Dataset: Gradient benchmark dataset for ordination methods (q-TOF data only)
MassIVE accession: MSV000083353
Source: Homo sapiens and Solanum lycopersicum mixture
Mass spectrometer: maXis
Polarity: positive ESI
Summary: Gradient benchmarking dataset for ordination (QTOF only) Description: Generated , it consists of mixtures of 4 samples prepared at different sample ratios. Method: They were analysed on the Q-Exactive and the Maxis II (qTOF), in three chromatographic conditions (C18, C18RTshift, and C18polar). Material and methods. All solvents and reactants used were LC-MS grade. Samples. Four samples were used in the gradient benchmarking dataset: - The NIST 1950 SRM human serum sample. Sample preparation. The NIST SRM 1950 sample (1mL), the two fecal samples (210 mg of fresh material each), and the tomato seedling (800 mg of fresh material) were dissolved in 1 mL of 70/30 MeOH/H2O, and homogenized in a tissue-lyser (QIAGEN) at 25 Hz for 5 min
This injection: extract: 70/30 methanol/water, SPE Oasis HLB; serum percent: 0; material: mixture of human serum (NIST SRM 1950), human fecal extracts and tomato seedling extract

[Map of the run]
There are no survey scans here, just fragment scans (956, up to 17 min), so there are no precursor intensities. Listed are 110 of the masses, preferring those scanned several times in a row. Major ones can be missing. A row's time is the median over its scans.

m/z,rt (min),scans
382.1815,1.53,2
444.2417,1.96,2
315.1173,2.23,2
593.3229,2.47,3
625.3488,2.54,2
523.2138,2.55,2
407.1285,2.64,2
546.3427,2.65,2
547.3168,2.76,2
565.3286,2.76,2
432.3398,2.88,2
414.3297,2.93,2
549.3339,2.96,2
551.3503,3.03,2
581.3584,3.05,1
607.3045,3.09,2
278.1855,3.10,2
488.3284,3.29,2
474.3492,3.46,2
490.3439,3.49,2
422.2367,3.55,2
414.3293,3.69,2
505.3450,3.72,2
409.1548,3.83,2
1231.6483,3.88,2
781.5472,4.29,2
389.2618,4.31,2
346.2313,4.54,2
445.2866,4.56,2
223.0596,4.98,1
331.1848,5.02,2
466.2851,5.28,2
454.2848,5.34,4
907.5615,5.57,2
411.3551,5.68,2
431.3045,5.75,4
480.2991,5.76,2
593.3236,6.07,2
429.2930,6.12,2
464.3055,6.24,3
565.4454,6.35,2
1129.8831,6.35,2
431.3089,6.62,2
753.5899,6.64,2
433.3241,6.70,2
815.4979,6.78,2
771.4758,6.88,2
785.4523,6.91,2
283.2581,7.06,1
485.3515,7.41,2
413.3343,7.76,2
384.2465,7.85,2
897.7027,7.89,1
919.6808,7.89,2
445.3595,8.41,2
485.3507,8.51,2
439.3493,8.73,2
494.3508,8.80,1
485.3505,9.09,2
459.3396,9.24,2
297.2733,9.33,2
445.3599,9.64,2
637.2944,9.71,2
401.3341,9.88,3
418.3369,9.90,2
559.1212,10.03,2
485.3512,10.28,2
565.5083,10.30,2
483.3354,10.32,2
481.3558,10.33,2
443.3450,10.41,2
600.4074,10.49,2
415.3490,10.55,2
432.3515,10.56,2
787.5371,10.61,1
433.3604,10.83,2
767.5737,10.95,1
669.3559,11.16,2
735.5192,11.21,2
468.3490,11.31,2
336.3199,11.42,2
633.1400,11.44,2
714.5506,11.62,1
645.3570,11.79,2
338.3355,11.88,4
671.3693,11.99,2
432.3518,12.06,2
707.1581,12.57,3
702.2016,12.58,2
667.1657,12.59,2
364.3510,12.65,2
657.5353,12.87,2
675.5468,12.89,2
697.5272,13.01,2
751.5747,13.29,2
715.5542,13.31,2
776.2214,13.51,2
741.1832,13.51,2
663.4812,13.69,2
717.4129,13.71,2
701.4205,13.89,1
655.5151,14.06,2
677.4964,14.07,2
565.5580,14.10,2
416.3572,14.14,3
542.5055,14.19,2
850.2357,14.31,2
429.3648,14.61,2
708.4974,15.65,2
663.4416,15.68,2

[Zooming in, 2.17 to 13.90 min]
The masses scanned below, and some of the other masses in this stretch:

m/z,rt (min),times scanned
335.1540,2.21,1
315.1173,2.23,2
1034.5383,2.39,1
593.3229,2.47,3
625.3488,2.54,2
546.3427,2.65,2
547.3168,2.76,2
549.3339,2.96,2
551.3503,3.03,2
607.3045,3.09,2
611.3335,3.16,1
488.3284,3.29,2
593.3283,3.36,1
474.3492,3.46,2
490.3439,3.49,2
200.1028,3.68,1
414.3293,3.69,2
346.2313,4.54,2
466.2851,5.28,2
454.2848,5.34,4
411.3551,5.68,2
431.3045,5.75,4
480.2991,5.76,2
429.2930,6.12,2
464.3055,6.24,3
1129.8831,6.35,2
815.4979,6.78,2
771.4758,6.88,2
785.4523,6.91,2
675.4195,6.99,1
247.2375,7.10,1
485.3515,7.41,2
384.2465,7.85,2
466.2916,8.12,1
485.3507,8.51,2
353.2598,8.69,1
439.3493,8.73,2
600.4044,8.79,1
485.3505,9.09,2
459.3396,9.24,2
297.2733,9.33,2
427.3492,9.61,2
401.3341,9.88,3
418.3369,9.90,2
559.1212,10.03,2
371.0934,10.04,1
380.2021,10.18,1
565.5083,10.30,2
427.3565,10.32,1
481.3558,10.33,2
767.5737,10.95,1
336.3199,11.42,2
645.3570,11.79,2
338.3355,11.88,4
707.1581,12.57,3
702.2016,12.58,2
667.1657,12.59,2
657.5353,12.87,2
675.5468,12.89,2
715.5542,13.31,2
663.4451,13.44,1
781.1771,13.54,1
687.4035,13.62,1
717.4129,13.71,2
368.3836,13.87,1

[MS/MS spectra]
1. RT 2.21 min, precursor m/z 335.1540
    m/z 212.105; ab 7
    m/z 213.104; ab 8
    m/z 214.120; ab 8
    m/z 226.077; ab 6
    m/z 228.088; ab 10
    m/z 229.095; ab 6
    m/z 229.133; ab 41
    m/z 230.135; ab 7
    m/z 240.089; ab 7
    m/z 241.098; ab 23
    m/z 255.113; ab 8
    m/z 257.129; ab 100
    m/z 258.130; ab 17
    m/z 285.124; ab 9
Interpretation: Probably not a sample metabolite as such: calcium adduct ion, CaC15H25N3O3+. (p = 0.64)

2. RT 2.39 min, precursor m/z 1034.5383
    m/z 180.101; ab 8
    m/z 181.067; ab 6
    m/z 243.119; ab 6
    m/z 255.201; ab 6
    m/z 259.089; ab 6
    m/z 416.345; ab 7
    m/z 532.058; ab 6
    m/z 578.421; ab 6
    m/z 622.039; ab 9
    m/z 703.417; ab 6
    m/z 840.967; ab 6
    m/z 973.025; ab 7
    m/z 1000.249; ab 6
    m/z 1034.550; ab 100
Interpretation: Best ion formula, uncertain: C50H82NO21+. The selected precursor is its M+2 isotope peak.

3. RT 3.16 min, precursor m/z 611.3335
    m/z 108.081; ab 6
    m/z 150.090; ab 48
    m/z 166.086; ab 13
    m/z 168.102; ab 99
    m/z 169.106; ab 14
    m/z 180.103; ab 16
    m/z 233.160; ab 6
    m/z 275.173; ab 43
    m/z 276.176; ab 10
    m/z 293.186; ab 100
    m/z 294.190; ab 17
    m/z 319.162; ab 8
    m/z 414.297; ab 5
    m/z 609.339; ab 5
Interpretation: Best ion formula, uncertain: C31H51N2O8S+. Another ion of the same compound would help confirm this. (p = 0.60).
Peaks:
- 108.081 = C7H10N+
- 150.090 = C9H12NO+
- 166.086 = C9H12NO2+
- 168.102 = C9H14NO2+
- 180.103 = C10H14NO2+
- 233.160 = C12H25O2S+
- 293.186 = C16H25N2O3+
- 414.297 = C26H40NO3+ loss of C5H11NO5S

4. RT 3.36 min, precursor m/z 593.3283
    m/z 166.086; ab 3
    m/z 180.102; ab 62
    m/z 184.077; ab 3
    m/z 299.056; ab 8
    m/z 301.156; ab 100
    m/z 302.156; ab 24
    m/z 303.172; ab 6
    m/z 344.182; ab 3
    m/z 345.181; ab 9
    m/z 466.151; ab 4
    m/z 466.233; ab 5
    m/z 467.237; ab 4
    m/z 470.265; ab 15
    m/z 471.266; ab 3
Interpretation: Ion C33H45N4O6+, likely [M+H]+ of C33H44N4O6; structure open. This scan alone may not settle the call. (p = 0.71).
Ranked candidates for C33H44N4O6 [M+H]+:
- CCC1=C(C)C(=O)NC1CC1=NC(=Cc2[nH]c(CC3NC(=O)C(CC)C3C)c(C)c2CCC(=O)O)C(CCC(=O)O)=C1C (in silico) (9%)
- CCC=C(C)C(Cc1[nH]c(C=C2N=C(CC3NC(=O)C(C)=C3CC)C(C)=C2CCC(=O)O)c(CCC(=O)O)c1C)NC=O (3%)
- other (88%)
Peaks:
- 180.102 = C10H14NO2+

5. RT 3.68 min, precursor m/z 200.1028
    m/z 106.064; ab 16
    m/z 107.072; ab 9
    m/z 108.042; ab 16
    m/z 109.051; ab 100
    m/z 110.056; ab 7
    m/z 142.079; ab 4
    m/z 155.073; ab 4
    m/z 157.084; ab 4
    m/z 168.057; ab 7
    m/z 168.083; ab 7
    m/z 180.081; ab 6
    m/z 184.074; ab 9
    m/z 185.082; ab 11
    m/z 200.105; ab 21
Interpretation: Best ion formula, uncertain: C8H14N3O3+. This scan alone may not settle the call. (p = 0.69).
Peaks:
- 106.064 = C7H8N+ loss of CH6N2O3
- 107.072 = C4H11O3+ loss of C4H3N3
- 200.105 = precursor

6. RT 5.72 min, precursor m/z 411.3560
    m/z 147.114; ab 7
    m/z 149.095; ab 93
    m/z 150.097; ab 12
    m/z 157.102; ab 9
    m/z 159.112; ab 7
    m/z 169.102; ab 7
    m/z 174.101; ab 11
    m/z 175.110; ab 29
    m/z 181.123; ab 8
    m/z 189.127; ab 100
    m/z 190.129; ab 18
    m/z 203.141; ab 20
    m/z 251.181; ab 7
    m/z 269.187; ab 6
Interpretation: Tentatively the lipid FA 18:1 amide of lysine (C24H46N2O3, [M+H]+). This scan alone may not settle the call. (p = 0.60).
Peaks:
- 147.114 = C6H15N2O2+
- 149.095 = C10H13O+
- 157.102 = C12H13+
- 159.112 = C7H15N2O2+
- 169.102 = C13H13+
- 181.123 = C11H17O2+
- 189.127 = C13H17O+
- 269.187 = C14H25N2O3+ loss of C10H22

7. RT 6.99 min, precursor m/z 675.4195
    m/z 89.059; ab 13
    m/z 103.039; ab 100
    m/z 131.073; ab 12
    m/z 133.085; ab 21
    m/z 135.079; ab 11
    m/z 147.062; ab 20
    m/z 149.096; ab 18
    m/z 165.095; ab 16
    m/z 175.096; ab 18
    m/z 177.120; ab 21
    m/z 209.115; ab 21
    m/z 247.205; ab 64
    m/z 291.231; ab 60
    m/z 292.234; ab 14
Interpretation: Best ion formula, uncertain: C37H59N2O9+. (p = 0.52).
Peaks:
- 103.039 = C4H7O3+
- 135.079 = C9H11O+
- 149.096 = C10H13O+
- 175.096 = C8H15O4+
- 247.205 = C17H27O+

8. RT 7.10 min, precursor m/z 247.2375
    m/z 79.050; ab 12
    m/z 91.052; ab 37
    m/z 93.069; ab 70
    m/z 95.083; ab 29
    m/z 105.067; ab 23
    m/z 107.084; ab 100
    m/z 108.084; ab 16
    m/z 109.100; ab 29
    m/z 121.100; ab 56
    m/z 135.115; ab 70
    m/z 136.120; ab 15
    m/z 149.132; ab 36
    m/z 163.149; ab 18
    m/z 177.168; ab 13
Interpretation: Best ion formula, uncertain: C16H32Na+. (p = 0.82)

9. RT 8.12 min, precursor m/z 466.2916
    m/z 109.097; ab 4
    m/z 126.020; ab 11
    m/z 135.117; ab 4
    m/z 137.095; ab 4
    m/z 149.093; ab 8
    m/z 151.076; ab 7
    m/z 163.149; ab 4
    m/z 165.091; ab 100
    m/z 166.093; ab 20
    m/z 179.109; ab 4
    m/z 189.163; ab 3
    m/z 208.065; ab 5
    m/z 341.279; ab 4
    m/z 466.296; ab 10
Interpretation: Best ion formula, uncertain: C22H45NO7P+. Another ion of the same compound would help confirm this. (p = 0.68).
Peaks:
- 151.076 = C9H11O2+
- 165.091 = C10H13O2+
- 466.296 = precursor

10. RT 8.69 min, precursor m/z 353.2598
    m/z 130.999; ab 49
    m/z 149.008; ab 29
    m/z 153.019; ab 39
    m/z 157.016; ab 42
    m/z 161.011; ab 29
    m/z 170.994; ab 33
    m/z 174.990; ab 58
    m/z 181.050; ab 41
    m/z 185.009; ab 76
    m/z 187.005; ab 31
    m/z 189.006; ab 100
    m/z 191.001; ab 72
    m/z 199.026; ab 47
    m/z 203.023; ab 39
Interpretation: Best ion formula, uncertain: C23H38K+. Another ion of the same compound would help confirm this. Much of the strong signal is not assigned to this ion.

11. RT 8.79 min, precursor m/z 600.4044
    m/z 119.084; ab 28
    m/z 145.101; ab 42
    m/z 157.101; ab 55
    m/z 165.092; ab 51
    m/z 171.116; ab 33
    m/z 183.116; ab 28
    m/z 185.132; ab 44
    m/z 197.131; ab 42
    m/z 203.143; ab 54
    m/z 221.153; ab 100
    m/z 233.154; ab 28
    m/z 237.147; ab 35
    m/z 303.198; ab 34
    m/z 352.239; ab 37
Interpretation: Tentatively the lipid LPC 24:4 (C32H58NO7P, [M+H]+). This scan alone may not settle the call. (p = 0.69).
Peaks:
- 119.084 = C9H11+
- 145.101 = C11H13+
- 157.101 = C12H13+
- 165.092 = C10H13O2+
- 171.116 = C13H15+
- 185.132 = C14H17+
- 203.143 = C14H19O+
- 221.153 = C14H21O2+
- 233.154 = C15H21O2+
- 237.147 = C14H21O3+

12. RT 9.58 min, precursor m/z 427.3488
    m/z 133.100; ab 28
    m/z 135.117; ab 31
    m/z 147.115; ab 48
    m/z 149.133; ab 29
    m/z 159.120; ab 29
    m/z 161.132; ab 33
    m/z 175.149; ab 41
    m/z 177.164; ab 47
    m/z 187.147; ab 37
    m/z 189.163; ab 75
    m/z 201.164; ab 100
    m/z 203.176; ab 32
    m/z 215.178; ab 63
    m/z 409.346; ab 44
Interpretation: Best ion formula, uncertain: C24H47N2O4+. This spectrum alone may not be enough to confirm it. (p = 0.51).
Peaks:
- 133.100 = C10H13+
- 135.117 = C10H15+
- 147.115 = C11H15+
- 149.133 = C11H17+
- 161.132 = C12H17+
- 175.149 = C13H19+
- 177.164 = C13H21+
- 187.147 = C14H19+
- 189.163 = C14H21+
- 201.164 = C15H21+
- 203.176 = C10H23N2O2+
- 409.346 = C24H45N2O3+ loss of H2O

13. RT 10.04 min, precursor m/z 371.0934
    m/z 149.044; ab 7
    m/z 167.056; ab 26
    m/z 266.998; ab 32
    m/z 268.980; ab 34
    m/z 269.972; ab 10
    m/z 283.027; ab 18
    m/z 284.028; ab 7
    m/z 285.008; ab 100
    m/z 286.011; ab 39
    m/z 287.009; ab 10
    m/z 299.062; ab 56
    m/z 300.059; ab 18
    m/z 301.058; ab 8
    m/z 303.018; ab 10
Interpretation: Reads as siloxane background ion. (p = 0.95)

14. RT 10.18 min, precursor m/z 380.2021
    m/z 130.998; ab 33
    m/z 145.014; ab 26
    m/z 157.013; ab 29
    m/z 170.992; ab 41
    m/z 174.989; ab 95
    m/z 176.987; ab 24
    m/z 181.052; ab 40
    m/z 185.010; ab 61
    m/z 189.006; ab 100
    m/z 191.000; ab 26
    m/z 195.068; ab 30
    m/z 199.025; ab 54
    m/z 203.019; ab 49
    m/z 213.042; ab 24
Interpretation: Reads as metal adduct ion. (p = 0.68)

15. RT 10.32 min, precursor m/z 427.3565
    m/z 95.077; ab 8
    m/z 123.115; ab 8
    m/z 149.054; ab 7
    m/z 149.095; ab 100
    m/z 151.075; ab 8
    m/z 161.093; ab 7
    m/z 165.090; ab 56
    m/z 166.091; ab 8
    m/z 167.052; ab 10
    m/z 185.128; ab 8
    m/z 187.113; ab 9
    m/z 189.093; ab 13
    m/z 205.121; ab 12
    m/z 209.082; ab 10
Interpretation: Best ion formula, uncertain: C29H47O2+. (p = 0.52).
Peaks:
- 123.115 = C9H15+
- 149.095 = C10H13O+
- 151.075 = C9H11O2+
- 165.090 = C10H13O2+
- 187.113 = C13H15O+
- 189.093 = C12H13O2+
- 205.121 = C13H17O2+

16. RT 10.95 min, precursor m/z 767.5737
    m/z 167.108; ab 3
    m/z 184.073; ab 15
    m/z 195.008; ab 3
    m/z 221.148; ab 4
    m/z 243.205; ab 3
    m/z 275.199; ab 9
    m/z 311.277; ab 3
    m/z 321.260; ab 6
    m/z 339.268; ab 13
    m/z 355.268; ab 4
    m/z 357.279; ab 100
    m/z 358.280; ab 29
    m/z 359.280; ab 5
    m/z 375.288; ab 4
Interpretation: Ion C48H79O7+, likely [M+H]+ of C48H78O7; structure open. (p = 0.88). Class: Steroids and steroid derivatives.
Ranked candidates for C48H78O7 [M+H]+:
- CC(CCC(=O)OC1CCC2(C)C(C1)CC(O)C1C2CCC2(C)C(C(C)CCC(=O)O)CCC12)C1CCC2C3C(O)CC4CC(O)CCC4(C)C3CCC12C (12%)
- CC(CCC(=O)OC1CCC2(C)C(CCC3C2CC(O)C2(C)C(C(C)CCC(=O)O)CCC32)C1)C1CCC2C3CCC4CC(O)CCC4(C)C3CC(O)C12C (8%)
- CC(CCC(=O)O)C1CCC2C3C(O)CC4CC(OC(=O)CCC(C)C5CCC6C7CCC8CC(O)CCC8(C)C7CC(O)C56C)CCC4(C)C3CCC12C (3%)
- CC(CCC(=O)OC1CCC2(C)C(C1)CC(O)C1C2CCC2(C)C(C(C)CCC(=O)O)CCC12)C1CCC2C3CC(O)C4CC(O)CCC4(C)C3CCC12C (3%)
- CC(CCC(=O)OC1CC2CC(O)CCC2(C)C2CCC3(C)C(C(C)CCC(=O)O)CCC3C12)C1CCC2C3C(O)CC4CC(O)CCC4(C)C3CCC12C (3%)
- other (71%)
Peaks:
- 275.199 = C18H27O2+
- 339.268 = C24H35O+
- 357.279 = C24H37O2+
- 359.280 = C20H39O5+
- 375.288 = C24H39O3+

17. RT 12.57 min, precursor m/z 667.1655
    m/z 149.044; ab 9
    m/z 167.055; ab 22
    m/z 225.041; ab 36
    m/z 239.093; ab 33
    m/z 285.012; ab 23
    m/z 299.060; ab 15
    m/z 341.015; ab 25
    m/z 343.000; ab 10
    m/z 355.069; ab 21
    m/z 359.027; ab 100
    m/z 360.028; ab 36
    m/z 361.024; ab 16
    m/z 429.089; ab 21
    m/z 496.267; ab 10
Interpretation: Reads as siloxane background ion. (p = 0.95)

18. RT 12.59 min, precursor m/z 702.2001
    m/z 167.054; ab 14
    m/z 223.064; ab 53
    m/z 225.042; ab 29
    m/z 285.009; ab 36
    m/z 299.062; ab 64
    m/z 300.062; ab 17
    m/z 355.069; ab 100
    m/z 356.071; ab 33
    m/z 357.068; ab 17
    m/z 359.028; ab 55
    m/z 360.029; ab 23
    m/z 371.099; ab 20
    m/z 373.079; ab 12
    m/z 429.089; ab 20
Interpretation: Reads as siloxane background ion. (p = 0.95)

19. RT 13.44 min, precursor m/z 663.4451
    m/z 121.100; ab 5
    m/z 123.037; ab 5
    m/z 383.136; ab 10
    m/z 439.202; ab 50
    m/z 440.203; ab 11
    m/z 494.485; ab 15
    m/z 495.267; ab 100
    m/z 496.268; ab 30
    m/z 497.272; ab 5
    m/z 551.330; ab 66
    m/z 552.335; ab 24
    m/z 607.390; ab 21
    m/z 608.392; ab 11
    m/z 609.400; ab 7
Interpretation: [M+H]+ of C42H63O4P, probably Tris(2,4-di-tert-butylphenyl)phosphate, CC(C)(C)c1ccc(OP(=O)(Oc2ccc(C(C)(C)C)cc2C(C)(C)C)Oc2ccc(C(C)(C)C)cc2C(C)(C)C)c(C(C)(C)C)c1. (p = 0.83).
Ranked candidates for C42H63O4P [M+H]+:
- Tris(2,4-di-tert-butylphenyl)phosphate, CC(C)(C)c1ccc(OP(=O)(Oc2ccc(C(C)(C)C)cc2C(C)(C)C)Oc2ccc(C(C)(C)C)cc2C(C)(C)C)c(C(C)(C)C)c1 (83%)
- other (17%)
Peaks:
- 121.100 = C9H13+
- 383.136 = C22H24O4P+
- 439.202 = C26H32O4P+
- 495.267 = C30H40O4P+ loss of C12H24
- 551.330 = C34H48O4P+ loss of C8H16
- 607.390 = C38H56O4P+ loss of C4H8
- 609.400 = C38H58O4P+ loss of C4H6

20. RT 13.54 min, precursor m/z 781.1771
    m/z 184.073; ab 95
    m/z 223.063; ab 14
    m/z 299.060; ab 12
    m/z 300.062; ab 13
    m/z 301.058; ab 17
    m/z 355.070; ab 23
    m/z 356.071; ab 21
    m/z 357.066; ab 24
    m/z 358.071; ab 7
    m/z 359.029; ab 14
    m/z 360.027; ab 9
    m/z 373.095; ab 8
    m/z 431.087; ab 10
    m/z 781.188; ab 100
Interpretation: Reads as siloxane background ion. This scan alone may not settle the call. (p = 0.93)

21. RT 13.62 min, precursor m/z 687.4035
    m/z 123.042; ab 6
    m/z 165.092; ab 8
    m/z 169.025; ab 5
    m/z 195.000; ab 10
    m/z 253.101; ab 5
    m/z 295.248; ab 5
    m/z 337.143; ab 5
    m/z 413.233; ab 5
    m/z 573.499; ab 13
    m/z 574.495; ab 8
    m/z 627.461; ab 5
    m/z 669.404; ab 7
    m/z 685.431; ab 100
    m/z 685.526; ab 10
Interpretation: Best ion formula, uncertain: C44H56NaO5+. Another ion of the same compound would help confirm this.

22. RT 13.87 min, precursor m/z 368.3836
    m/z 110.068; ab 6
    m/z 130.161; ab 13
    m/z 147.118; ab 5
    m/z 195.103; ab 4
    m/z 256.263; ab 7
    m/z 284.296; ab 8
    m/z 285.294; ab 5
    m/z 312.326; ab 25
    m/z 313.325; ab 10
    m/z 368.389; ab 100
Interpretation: Best ion formula, uncertain: C24H50NO+.

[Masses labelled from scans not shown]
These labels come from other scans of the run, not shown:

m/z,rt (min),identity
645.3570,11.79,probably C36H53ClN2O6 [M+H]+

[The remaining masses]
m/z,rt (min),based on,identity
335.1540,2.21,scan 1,probably a calcium adduct ion
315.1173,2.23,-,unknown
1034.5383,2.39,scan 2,perhaps an isotope peak of C50H82NO21+
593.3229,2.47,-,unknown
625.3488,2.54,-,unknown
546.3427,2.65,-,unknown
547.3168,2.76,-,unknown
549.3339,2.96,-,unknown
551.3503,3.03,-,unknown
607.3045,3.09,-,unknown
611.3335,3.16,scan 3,tentatively C31H51N2O8S+
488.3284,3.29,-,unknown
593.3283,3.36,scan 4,probably C33H44N4O6 [M+H]+
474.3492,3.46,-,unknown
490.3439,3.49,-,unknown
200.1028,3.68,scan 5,tentatively C8H14N3O3+
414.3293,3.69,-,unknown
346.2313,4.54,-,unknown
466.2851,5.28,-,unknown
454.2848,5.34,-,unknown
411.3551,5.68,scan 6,"tentatively FA 18:1 amide of lysine, C24H46N2O3 [M+H]+"
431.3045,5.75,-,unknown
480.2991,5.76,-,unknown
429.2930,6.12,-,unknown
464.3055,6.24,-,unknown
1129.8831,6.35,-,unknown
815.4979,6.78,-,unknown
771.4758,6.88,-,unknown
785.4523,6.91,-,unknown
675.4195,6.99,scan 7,tentatively C37H59N2O9+
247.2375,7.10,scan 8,tentatively C16H32Na+
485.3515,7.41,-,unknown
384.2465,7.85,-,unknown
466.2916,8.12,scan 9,tentatively C22H45NO7P+
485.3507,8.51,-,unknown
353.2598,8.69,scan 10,tentatively C23H38K+ (the spectrum may be mixed)
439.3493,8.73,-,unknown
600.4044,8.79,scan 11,"tentatively LPC 24:4, C32H58NO7P [M+H]+"
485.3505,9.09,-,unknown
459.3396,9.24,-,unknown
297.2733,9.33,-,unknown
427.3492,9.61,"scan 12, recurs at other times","tentatively C24H47N2O4+ (perhaps background, or a peak's tail)"
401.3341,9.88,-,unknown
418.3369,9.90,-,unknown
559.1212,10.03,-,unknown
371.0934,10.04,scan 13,probably a siloxane background ion
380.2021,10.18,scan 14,probably a metal adduct ion
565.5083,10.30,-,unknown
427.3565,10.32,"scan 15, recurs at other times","tentatively C29H47O2+ (perhaps background, or a peak's tail)"
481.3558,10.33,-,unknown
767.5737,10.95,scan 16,probably C48H78O7 [M+H]+
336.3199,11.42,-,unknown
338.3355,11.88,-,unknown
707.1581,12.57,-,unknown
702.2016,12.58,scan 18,probably a siloxane background ion
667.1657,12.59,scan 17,probably a siloxane background ion
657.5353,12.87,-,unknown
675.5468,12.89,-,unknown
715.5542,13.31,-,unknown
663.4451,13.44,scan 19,"likely Tris(2,4-di-tert-butylphenyl)phosphate, C42H63O4P [M+H]+, usually a lab contaminant"
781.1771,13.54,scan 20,probably a siloxane background ion
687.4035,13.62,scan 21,tentatively C44H56NaO5+
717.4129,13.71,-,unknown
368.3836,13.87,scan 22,tentatively C24H50NO+